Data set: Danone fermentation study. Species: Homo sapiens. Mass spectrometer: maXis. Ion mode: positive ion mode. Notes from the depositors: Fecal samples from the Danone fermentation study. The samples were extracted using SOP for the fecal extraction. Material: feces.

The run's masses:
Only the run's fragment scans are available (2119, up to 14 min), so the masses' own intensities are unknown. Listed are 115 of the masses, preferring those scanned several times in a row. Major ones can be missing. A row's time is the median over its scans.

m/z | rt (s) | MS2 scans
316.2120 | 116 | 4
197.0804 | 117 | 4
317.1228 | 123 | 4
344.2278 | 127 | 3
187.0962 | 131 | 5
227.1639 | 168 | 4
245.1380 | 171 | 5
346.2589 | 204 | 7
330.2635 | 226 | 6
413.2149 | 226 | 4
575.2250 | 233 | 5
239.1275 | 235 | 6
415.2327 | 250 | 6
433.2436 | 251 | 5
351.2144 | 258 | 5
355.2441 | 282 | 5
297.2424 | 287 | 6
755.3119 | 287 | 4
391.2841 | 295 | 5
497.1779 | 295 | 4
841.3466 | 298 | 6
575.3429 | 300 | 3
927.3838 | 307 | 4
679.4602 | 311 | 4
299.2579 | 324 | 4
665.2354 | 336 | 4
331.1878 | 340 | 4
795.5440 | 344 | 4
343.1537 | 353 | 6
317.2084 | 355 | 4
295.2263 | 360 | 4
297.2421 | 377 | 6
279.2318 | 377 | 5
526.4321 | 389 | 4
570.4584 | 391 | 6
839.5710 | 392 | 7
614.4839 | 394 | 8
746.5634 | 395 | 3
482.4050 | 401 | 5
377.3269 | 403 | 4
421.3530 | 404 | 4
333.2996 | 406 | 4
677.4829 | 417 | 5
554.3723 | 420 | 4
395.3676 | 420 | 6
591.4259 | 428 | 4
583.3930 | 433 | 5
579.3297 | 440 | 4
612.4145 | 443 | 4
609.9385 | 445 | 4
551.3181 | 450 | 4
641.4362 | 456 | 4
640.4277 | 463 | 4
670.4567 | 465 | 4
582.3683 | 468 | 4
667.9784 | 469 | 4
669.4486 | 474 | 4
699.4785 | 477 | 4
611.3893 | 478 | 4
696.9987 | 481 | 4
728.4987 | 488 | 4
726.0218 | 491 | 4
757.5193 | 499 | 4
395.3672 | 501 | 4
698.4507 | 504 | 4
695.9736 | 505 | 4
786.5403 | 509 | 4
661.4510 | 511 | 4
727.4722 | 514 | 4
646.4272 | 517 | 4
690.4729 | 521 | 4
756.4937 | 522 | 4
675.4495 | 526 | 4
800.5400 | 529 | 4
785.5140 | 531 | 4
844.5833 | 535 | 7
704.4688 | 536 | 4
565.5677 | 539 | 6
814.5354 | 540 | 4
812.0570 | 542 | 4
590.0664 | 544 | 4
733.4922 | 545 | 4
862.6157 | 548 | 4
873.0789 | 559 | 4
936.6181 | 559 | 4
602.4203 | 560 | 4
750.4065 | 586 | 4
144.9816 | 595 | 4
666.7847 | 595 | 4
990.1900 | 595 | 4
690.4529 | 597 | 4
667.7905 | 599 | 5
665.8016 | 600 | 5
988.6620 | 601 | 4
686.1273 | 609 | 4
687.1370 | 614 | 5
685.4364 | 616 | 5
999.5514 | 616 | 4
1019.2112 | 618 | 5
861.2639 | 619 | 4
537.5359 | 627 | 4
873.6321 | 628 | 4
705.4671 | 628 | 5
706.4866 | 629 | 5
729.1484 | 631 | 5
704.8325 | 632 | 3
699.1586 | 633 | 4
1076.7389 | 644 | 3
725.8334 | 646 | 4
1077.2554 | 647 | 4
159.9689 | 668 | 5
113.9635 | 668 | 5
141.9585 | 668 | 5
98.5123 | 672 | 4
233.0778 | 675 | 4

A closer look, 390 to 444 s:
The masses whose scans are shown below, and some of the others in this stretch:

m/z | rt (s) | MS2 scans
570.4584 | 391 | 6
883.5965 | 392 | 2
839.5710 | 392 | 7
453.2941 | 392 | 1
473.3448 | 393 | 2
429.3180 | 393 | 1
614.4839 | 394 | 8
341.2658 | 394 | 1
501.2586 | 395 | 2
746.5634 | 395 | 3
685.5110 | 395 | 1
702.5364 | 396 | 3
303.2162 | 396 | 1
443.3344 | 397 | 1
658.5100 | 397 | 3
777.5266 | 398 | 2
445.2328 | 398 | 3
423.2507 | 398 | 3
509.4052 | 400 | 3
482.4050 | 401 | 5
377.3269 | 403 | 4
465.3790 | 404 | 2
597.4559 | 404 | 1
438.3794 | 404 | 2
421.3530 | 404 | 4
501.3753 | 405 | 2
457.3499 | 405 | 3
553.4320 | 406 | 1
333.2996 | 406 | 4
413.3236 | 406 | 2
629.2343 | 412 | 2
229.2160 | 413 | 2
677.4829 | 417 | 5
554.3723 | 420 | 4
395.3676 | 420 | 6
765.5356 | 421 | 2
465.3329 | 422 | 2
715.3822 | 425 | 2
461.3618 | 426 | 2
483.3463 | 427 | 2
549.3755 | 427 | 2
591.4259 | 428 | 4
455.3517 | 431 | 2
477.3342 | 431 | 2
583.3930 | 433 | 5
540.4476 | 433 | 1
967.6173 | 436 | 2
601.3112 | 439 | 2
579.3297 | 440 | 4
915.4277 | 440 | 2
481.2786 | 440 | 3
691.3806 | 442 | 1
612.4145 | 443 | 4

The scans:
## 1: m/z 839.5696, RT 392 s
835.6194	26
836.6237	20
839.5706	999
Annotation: Ion formula probably C41H84NaO15+. Another ion of the same compound would help confirm this.

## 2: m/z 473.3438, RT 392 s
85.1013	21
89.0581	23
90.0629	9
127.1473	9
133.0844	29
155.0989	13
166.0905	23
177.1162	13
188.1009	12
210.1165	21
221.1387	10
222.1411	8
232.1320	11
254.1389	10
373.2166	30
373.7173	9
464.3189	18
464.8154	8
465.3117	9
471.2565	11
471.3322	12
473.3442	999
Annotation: Ion formula probably C24H50NaO7+. This scan alone may not settle the call.

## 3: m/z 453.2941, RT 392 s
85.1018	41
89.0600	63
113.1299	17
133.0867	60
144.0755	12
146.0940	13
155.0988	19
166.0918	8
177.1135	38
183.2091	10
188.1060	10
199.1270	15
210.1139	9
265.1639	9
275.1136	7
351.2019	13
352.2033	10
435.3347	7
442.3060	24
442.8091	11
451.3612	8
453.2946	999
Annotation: Fragments with one fitting formula: 89.0600 C4H9O2+, 85.1018 C6H13+. Often a marker: 89.0600 (polyethylene glycol unit); isomers are possible.

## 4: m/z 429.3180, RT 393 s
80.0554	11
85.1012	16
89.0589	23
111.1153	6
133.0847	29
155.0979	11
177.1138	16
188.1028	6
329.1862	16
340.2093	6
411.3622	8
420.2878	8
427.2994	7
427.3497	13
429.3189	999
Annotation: Ion formula probably C22H46NaO6+. This scan alone may not settle the call.

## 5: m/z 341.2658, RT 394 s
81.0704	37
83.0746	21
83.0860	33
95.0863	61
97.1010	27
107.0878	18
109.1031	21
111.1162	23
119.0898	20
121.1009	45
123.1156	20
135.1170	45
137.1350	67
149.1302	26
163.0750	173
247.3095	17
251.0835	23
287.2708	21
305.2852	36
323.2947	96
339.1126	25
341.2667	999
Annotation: Fragments with one fitting formula: 135.1170 C10H15+, 121.1009 C9H13+, 111.1162 C8H15+, 97.1010 C7H13+, 95.0863 C7H11+, 83.0860 C6H11+, 81.0704 C6H9+.

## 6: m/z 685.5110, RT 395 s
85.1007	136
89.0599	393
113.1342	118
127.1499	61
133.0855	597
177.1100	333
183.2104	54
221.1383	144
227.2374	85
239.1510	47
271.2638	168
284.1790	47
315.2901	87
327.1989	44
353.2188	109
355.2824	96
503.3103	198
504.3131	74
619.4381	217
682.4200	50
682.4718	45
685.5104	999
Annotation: Ion formula probably C35H73O12+.
Structure candidates for C35H72O12 [M+H]+, most likely first: CCCCCCCCCCCCCOCCOCCOCCOCCOCCOCCOCCOCCOCCOCCOCCO, p=0.41; other, p=0.59
Peak assignments: 85.1007 C6H13+; 89.0599 C4H9O2+; 133.0855 C6H13O3+; 183.2104 C13H27+; 221.1383 C10H21O5+; 227.2374 C15H31O+; 271.2638 C17H35O2+; 315.2901 C19H39O3+; 355.2824 C21H39O4+; 619.4381 C33H63O10+; 685.5104 C35H73O12+ (precursor)

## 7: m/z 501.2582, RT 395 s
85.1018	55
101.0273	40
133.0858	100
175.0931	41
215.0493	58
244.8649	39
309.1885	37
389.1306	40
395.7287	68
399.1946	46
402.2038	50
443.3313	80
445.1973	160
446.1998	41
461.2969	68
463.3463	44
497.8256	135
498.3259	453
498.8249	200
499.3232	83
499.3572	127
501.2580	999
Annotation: Mass differences fit C4H8 to 445.1973. Fragments with one fitting formula: 85.1018 C6H13+.

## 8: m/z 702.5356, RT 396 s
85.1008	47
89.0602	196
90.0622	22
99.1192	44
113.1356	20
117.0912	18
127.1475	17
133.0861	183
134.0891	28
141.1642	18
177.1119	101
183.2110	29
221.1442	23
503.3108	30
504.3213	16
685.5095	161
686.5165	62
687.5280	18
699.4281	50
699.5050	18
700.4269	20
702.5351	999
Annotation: Tentatively CCCCCCCCCCCCCOCCOCCOCCOCCOCCOCCOCCOCCOCCOCCOCCO or a related isomer (C35H72O12, [M+NH4]+). Class: Organooxygen compounds.
Structure candidates for C35H72O12 [M+NH4]+, most likely first: CCCCCCCCCCCCCOCCOCCOCCOCCOCCOCCOCCOCCOCCOCCOCCO, p=0.41; CC(C)CCCCCCCCCCOCCOCCOCCOCCOCCOCCOCCOCCOCCOCCOCCO, p=0.07; other, p=0.52
Peak assignments: 85.1008 C6H13+; 89.0602 C4H9O2+; 117.0912 C6H13O2+; 127.1475 C9H19+; 133.0861 C6H13O3+; 141.1642 C10H21+; 177.1119 C8H17O4+; 183.2110 C13H27+; 685.5095 C35H73O12+; 702.5351 C35H76NO12+ (precursor)

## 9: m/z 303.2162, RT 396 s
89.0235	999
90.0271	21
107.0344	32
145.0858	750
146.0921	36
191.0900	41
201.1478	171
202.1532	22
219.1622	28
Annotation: Likely dibutyl 2-butoxybutanedioate, CCCCOC(=O)CC(OCCCC)C(=O)OCCCC (C16H30O5, [M+H]+).
Structure candidates for C16H30O5 [M+H]+, most likely first: dibutyl 2-butoxybutanedioate, CCCCOC(=O)CC(OCCCC)C(=O)OCCCC, p=0.72; bis(2-methylpropyl) 2-(2-methylpropoxy)butanedioate, CC(C)COC(=O)CC(OCC(C)C)C(=O)OCC(C)C, p=0.03; other, p=0.25
Peak assignments: 89.0235 C3H5O3+; 145.0858 C7H13O3+; 201.1478 C11H21O3+

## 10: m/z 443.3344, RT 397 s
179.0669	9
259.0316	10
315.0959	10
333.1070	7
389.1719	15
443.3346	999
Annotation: Ion formula probably C23H48NaO6+. Another ion of the same compound would help confirm this.

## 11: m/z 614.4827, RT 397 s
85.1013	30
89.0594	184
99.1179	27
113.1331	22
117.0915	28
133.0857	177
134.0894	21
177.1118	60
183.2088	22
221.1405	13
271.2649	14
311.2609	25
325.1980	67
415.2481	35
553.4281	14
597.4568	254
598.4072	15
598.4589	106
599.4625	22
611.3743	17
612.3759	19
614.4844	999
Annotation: Tentatively CCCCCCCCCCCCCOCCOCCOCCOCCOCCOCCOCCOCCOCCO or a related isomer (C31H64O10, [M+NH4]+).
Structure candidates for C31H64O10 [M+NH4]+, most likely first: CCCCCCCCCCCCCOCCOCCOCCOCCOCCOCCOCCOCCOCCO, p=0.37; CC(C)CCCCCCCCCCOCCOCCOCCOCCOCCOCCOCCOCCOCCO, p=0.06; CCCCCCCCCCC(C)COCCOCCOCCOCCOCCOCCOCCOCCOCCO, p=0.04; other, p=0.53
Peak assignments: 85.1013 C6H13+; 89.0594 C4H9O2+; 113.1331 C8H17+; 117.0915 C6H13O2+; 133.0857 C6H13O3+; 177.1118 C8H17O4+; 553.4281 C29H61O9+; 597.4568 C31H65O10+; 614.4844 C31H68NO10+ (precursor)

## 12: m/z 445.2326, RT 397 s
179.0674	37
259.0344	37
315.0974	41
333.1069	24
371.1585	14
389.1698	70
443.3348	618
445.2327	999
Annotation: Ion formula probably C20H39NaO7P+.

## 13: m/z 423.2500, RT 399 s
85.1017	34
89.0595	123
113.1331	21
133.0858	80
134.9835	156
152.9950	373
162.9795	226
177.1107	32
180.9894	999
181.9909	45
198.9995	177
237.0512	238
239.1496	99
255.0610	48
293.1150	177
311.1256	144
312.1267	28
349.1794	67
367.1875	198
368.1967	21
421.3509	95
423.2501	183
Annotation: Likely dibutyl 2-dibutoxyphosphorylbutanedioate, CCCCOC(=O)CC(C(=O)OCCCC)P(=O)(OCCCC)OCCCC (C20H39O7P, [M+H]+).
Structure candidates for C20H39O7P [M+H]+, most likely first: dibutyl 2-dibutoxyphosphorylbutanedioate, CCCCOC(=O)CC(C(=O)OCCCC)P(=O)(OCCCC)OCCCC, p=0.76; other, p=0.24
Peak assignments: 89.0595 C4H9O2+; 133.0858 C6H13O3+; 134.9835 C3H4O4P+; 152.9950 C3H6O5P+; 162.9795 C4H4O5P+; 180.9894 C4H6O6P+; 198.9995 C4H8O7P+; 237.0512 C8H14O6P+; 255.0610 C8H16O7P+; 293.1150 C12H22O6P+; 311.1256 C12H24O7P+; 367.1875 C16H32O7P+; 423.2501 C20H40O7P+ (precursor)

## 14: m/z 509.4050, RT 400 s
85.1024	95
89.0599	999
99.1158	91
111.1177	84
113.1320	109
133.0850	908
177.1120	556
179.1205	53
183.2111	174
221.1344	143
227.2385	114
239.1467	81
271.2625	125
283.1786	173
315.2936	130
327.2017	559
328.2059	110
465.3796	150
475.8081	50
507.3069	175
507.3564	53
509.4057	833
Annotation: Ion C27H57O8+, likely [M+H]+ of C27H56O8; structure open.
Structure candidates for C27H56O8 [M+H]+, most likely first: CCCCCCCCCCCCCOCCOCCOCCOCCOCCOCCOCCO, p=0.27; CC(C)CCCCCCCCCCOCCOCCOCCOCCOCCOCCOCCO, p=0.11; other, p=0.62
Peak assignments: 99.1158 C7H15+; 111.1177 C8H15+; 113.1320 C8H17+; 183.2111 C13H27+; 271.2625 C17H35O2+; 327.2017 C14H31O8+; 465.3796 C25H53O7+; 509.4057 C27H57O8+ (precursor)

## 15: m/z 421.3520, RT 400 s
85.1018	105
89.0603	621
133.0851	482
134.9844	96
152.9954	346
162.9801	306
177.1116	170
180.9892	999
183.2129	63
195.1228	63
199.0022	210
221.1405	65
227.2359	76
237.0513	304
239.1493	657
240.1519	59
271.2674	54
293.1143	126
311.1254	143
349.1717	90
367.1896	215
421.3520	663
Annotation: Ion C23H49O6+, likely [M+H]+ of C23H48O6; structure open.

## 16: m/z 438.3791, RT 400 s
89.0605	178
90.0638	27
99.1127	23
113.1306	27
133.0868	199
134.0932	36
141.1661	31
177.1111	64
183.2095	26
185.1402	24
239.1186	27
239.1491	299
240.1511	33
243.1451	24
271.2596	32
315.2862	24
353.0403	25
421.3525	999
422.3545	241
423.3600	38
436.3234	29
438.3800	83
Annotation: Comes out with scan 15, and together they fit one molecule, C23H48O6, as [M+H]+ there and [M+NH4]+ here. The ion is then C23H52NO6+.
Structure candidates for C23H48O6 [M+NH4]+, most likely first: 2-[2-[2-[2-(2-tridecoxyethoxy)ethoxy]ethoxy]ethoxy]ethanol, CCCCCCCCCCCCCOCCOCCOCCOCCOCCO, p=0.27; other, p=0.73
Peak assignments: 239.1491 C10H23O6+; 421.3525 C23H49O6+; 438.3800 C23H52NO6+ (precursor)

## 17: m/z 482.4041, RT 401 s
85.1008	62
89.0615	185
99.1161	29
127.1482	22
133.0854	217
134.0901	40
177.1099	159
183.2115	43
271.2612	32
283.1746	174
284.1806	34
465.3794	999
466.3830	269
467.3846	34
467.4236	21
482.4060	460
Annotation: Ion C25H56NO7+, likely [M+NH4]+ of C25H52O7; structure open. Class: Organooxygen compounds.
Structure candidates for C25H52O7 [M+NH4]+, most likely first: CCCCCCCCCCCCCOCCOCCOCCOCCOCCOCCO, p=0.33; CC(C)CCCCCCCCCCOCCOCCOCCOCCOCCOCCO, p=0.15; other, p=0.52
Peak assignments: 85.1008 C6H13+; 183.2115 C13H27+; 283.1746 C12H27O7+; 465.3794 C25H53O7+; 482.4060 C25H56NO7+ (precursor)

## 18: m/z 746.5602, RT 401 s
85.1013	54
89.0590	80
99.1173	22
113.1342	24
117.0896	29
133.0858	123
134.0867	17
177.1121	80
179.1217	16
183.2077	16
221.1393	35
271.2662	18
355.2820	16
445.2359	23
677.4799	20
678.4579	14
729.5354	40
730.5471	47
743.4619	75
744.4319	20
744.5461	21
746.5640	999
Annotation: Ion C37H80NO13+, likely [M+NH4]+ of C37H76O13; structure open.
Structure candidates for C37H76O13 [M+NH4]+, most likely first: CCCCCCCCCCCCCOCCOCCOCCOCCOCCOCCOCCOCCOCCOCCOCCOCCO, p=0.43; CC(C)CCCCCCCCCCOCCOCCOCCOCCOCCOCCOCCOCCOCCOCCOCCOCCO, p=0.05; other, p=0.52
Peak assignments: 85.1013 C6H13+; 89.0590 C4H9O2+; 99.1173 C7H15+; 133.0858 C6H13O3+; 177.1121 C8H17O4+; 221.1393 C10H21O5+; 355.2820 C21H39O4+; 729.5354 C37H77O13+; 746.5640 C37H80NO13+ (precursor)

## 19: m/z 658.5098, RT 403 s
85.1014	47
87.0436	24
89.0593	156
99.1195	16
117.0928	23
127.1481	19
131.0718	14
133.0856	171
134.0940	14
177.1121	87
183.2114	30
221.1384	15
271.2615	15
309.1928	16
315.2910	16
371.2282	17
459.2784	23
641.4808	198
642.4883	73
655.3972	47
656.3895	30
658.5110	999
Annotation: Tentatively C13-Alcohol-10-ethoxylate, CCCCCCCCCCCCCOCCOCCOCCOCCOCCOCCOCCOCCOCCOCCO or a related isomer (C33H68O11, [M+NH4]+). Class: Organooxygen compounds.
Structure candidates for C33H68O11 [M+NH4]+, most likely first: C13-Alcohol-10-ethoxylate, CCCCCCCCCCCCCOCCOCCOCCOCCOCCOCCOCCOCCOCCOCCO, p=0.40; CC(C)CCCCCCCCCCOCCOCCOCCOCCOCCOCCOCCOCCOCCOCCO, p=0.07; other, p=0.53
Peak assignments: 85.1014 C6H13+; 87.0436 C4H7O2+; 89.0593 C4H9O2+; 127.1481 C9H19+; 133.0856 C6H13O3+; 177.1121 C8H17O4+; 183.2114 C13H27+; 221.1384 C10H21O5+; 271.2615 C17H35O2+; 371.2282 C16H35O9+; 459.2784 C20H43O11+; 641.4808 C33H69O11+; 658.5110 C33H72NO11+ (precursor)

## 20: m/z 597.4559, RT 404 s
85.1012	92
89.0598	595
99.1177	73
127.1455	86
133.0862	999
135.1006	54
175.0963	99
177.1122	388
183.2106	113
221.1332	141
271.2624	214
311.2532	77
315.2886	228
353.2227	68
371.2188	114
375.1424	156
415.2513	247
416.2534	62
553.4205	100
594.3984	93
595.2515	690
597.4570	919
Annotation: Ion C31H65O10+, likely [M+H]+ of C31H64O10; structure open. Class: Organooxygen compounds.
Structure candidates for C31H64O10 [M+H]+, most likely first: CCCCCCCCCCCCCOCCOCCOCCOCCOCCOCCOCCOCCOCCO, p=0.38; CC(C)CCCCCCCCCCOCCOCCOCCOCCOCCOCCOCCOCCOCCO, p=0.04; other, p=0.58
Peak assignments: 85.1012 C6H13+; 89.0598 C4H9O2+; 133.0862 C6H13O3+; 135.1006 C6H15O3+; 175.0963 C8H15O4+; 177.1122 C8H17O4+; 183.2106 C13H27+; 221.1332 C17H17+; 271.2624 C17H35O2+; 315.2886 C19H39O3+; 415.2513 C18H39O10+; 597.4570 C31H65O10+ (precursor)

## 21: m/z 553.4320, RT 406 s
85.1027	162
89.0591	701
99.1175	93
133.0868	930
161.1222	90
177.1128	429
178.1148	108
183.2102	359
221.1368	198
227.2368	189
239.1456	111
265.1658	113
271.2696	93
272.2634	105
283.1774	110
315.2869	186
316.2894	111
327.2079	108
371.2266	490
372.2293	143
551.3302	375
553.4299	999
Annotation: Composition C29H61O9+; not identified further. This scan alone may not settle the call.

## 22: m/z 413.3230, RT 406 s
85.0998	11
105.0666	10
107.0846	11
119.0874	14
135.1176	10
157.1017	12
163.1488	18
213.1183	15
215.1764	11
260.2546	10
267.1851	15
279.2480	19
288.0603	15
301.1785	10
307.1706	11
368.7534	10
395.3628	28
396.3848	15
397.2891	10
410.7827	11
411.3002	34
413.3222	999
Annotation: Fragments with one fitting formula: 163.1488 C12H19+, 157.1017 C12H13+, 107.0846 C8H11+.

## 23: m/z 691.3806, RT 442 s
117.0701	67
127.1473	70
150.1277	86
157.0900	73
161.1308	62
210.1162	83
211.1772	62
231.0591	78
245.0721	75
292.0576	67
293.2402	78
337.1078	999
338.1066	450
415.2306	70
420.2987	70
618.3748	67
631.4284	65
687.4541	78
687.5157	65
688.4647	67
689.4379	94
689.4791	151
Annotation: Fragments with one fitting formula: 150.1277 C10H16N+, 127.1473 C9H19+, 117.0701 C9H9+.

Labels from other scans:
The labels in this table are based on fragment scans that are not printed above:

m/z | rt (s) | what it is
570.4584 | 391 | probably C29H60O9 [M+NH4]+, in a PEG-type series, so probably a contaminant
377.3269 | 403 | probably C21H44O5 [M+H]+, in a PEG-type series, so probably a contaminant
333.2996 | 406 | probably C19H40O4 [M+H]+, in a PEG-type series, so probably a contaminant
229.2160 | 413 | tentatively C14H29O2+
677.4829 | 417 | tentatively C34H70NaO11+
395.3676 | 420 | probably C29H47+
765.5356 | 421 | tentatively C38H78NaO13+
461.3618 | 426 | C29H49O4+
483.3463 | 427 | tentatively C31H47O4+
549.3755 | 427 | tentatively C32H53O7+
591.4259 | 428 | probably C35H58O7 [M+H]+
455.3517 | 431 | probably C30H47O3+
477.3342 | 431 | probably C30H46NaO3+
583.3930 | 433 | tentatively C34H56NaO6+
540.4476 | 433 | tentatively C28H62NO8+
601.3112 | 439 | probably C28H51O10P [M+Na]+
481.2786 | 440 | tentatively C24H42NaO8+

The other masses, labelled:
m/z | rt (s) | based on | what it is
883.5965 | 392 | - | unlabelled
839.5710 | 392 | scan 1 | tentatively C41H84NaO15+
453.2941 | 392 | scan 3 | unlabelled
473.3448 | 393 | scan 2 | tentatively C24H50NaO7+
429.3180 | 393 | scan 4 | tentatively C22H46NaO6+
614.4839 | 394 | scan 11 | tentatively CCCCCCCCCCCCCOCCOCCOCCOCCOCCOCCOCCOCCOCCO or an isomer, C31H64O10 [M+NH4]+, usually a lab contaminant
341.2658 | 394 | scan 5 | unlabelled
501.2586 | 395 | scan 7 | unlabelled
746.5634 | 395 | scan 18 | probably C37H76O13 [M+NH4]+, in a PEG-type series, so probably a contaminant
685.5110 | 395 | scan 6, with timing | probably [M+H]+ of the molecule that gives 702.5364 (C35H72O12), usually a lab contaminant
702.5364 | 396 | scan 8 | tentatively CCCCCCCCCCCCCOCCOCCOCCOCCOCCOCCOCCOCCOCCOCCOCCO or an isomer, C35H72O12 [M+NH4]+, usually a lab contaminant
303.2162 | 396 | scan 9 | likely dibutyl 2-butoxybutanedioate, C16H30O5 [M+H]+, usually a lab contaminant
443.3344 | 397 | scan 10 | tentatively C23H48NaO6+
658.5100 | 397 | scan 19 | tentatively C13-Alcohol-10-ethoxylate or an isomer, C33H68O11 [M+NH4]+, usually a lab contaminant
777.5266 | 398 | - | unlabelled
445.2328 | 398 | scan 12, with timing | probably [M+Na]+ of the molecule that gives 423.2507 (likely dibutyl 2-dibutoxyphosphorylbutanedioate), usually a lab contaminant
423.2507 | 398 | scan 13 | likely dibutyl 2-dibutoxyphosphorylbutanedioate, C20H39O7P [M+H]+, usually a lab contaminant
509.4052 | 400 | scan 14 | probably C27H56O8 [M+H]+, in a PEG-type series, so probably a contaminant
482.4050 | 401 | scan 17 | probably C25H52O7 [M+NH4]+, in a PEG-type series, so probably a contaminant
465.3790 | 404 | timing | probably [M+H]+ of the molecule that gives 482.4050 (C25H52O7), in a PEG-type series, so probably a contaminant
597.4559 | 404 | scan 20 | probably C31H64O10 [M+H]+
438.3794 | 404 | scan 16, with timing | probably [M+NH4]+ of the molecule that gives 421.3530 (C23H48O6), in a PEG-type series, so probably a contaminant
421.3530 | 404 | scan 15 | probably C23H48O6 [M+H]+, in a PEG-type series, so probably a contaminant
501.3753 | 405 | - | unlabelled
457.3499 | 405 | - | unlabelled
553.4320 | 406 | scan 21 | probably C29H61O9+, in a PEG-type series, so probably a contaminant
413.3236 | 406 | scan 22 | unlabelled
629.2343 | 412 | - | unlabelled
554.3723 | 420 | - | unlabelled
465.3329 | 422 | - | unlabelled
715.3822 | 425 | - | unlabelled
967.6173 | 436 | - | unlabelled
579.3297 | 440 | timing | probably [M+H]+ of the molecule that gives 601.3112 (C28H51O10P)
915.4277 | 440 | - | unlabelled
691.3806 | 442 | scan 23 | unlabelled
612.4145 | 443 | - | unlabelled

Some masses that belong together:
- At 396 s, 2 masses probably come from one molecule, tentatively CCCCCCCCCCCCCOCCOCCOCCOCCOCCOCCOCCOCCOCCOCCOCCO or an isomer (C35H72O12), usually a lab contaminant: 702.5364 [M+NH4]+ and 685.5110 [M+H]+.
- At 398 s, 2 masses probably come from one molecule, likely dibutyl 2-dibutoxyphosphorylbutanedioate (C20H39O7P), usually a lab contaminant: 423.2507 [M+H]+ and 445.2328 [M+Na]+.
- At 401 s, 2 masses probably come from one molecule, C25H52O7, in a PEG-type series, so probably a contaminant: 482.4050 [M+NH4]+ and 465.3790 [M+H]+.
- At 404 s, 2 masses probably come from one molecule, C23H48O6, in a PEG-type series, so probably a contaminant: 421.3530 [M+H]+ and 438.3794 [M+NH4]+.
- At 439 s, 2 masses probably come from one molecule, C28H51O10P: 601.3112 [M+Na]+ and 579.3297 [M+H]+.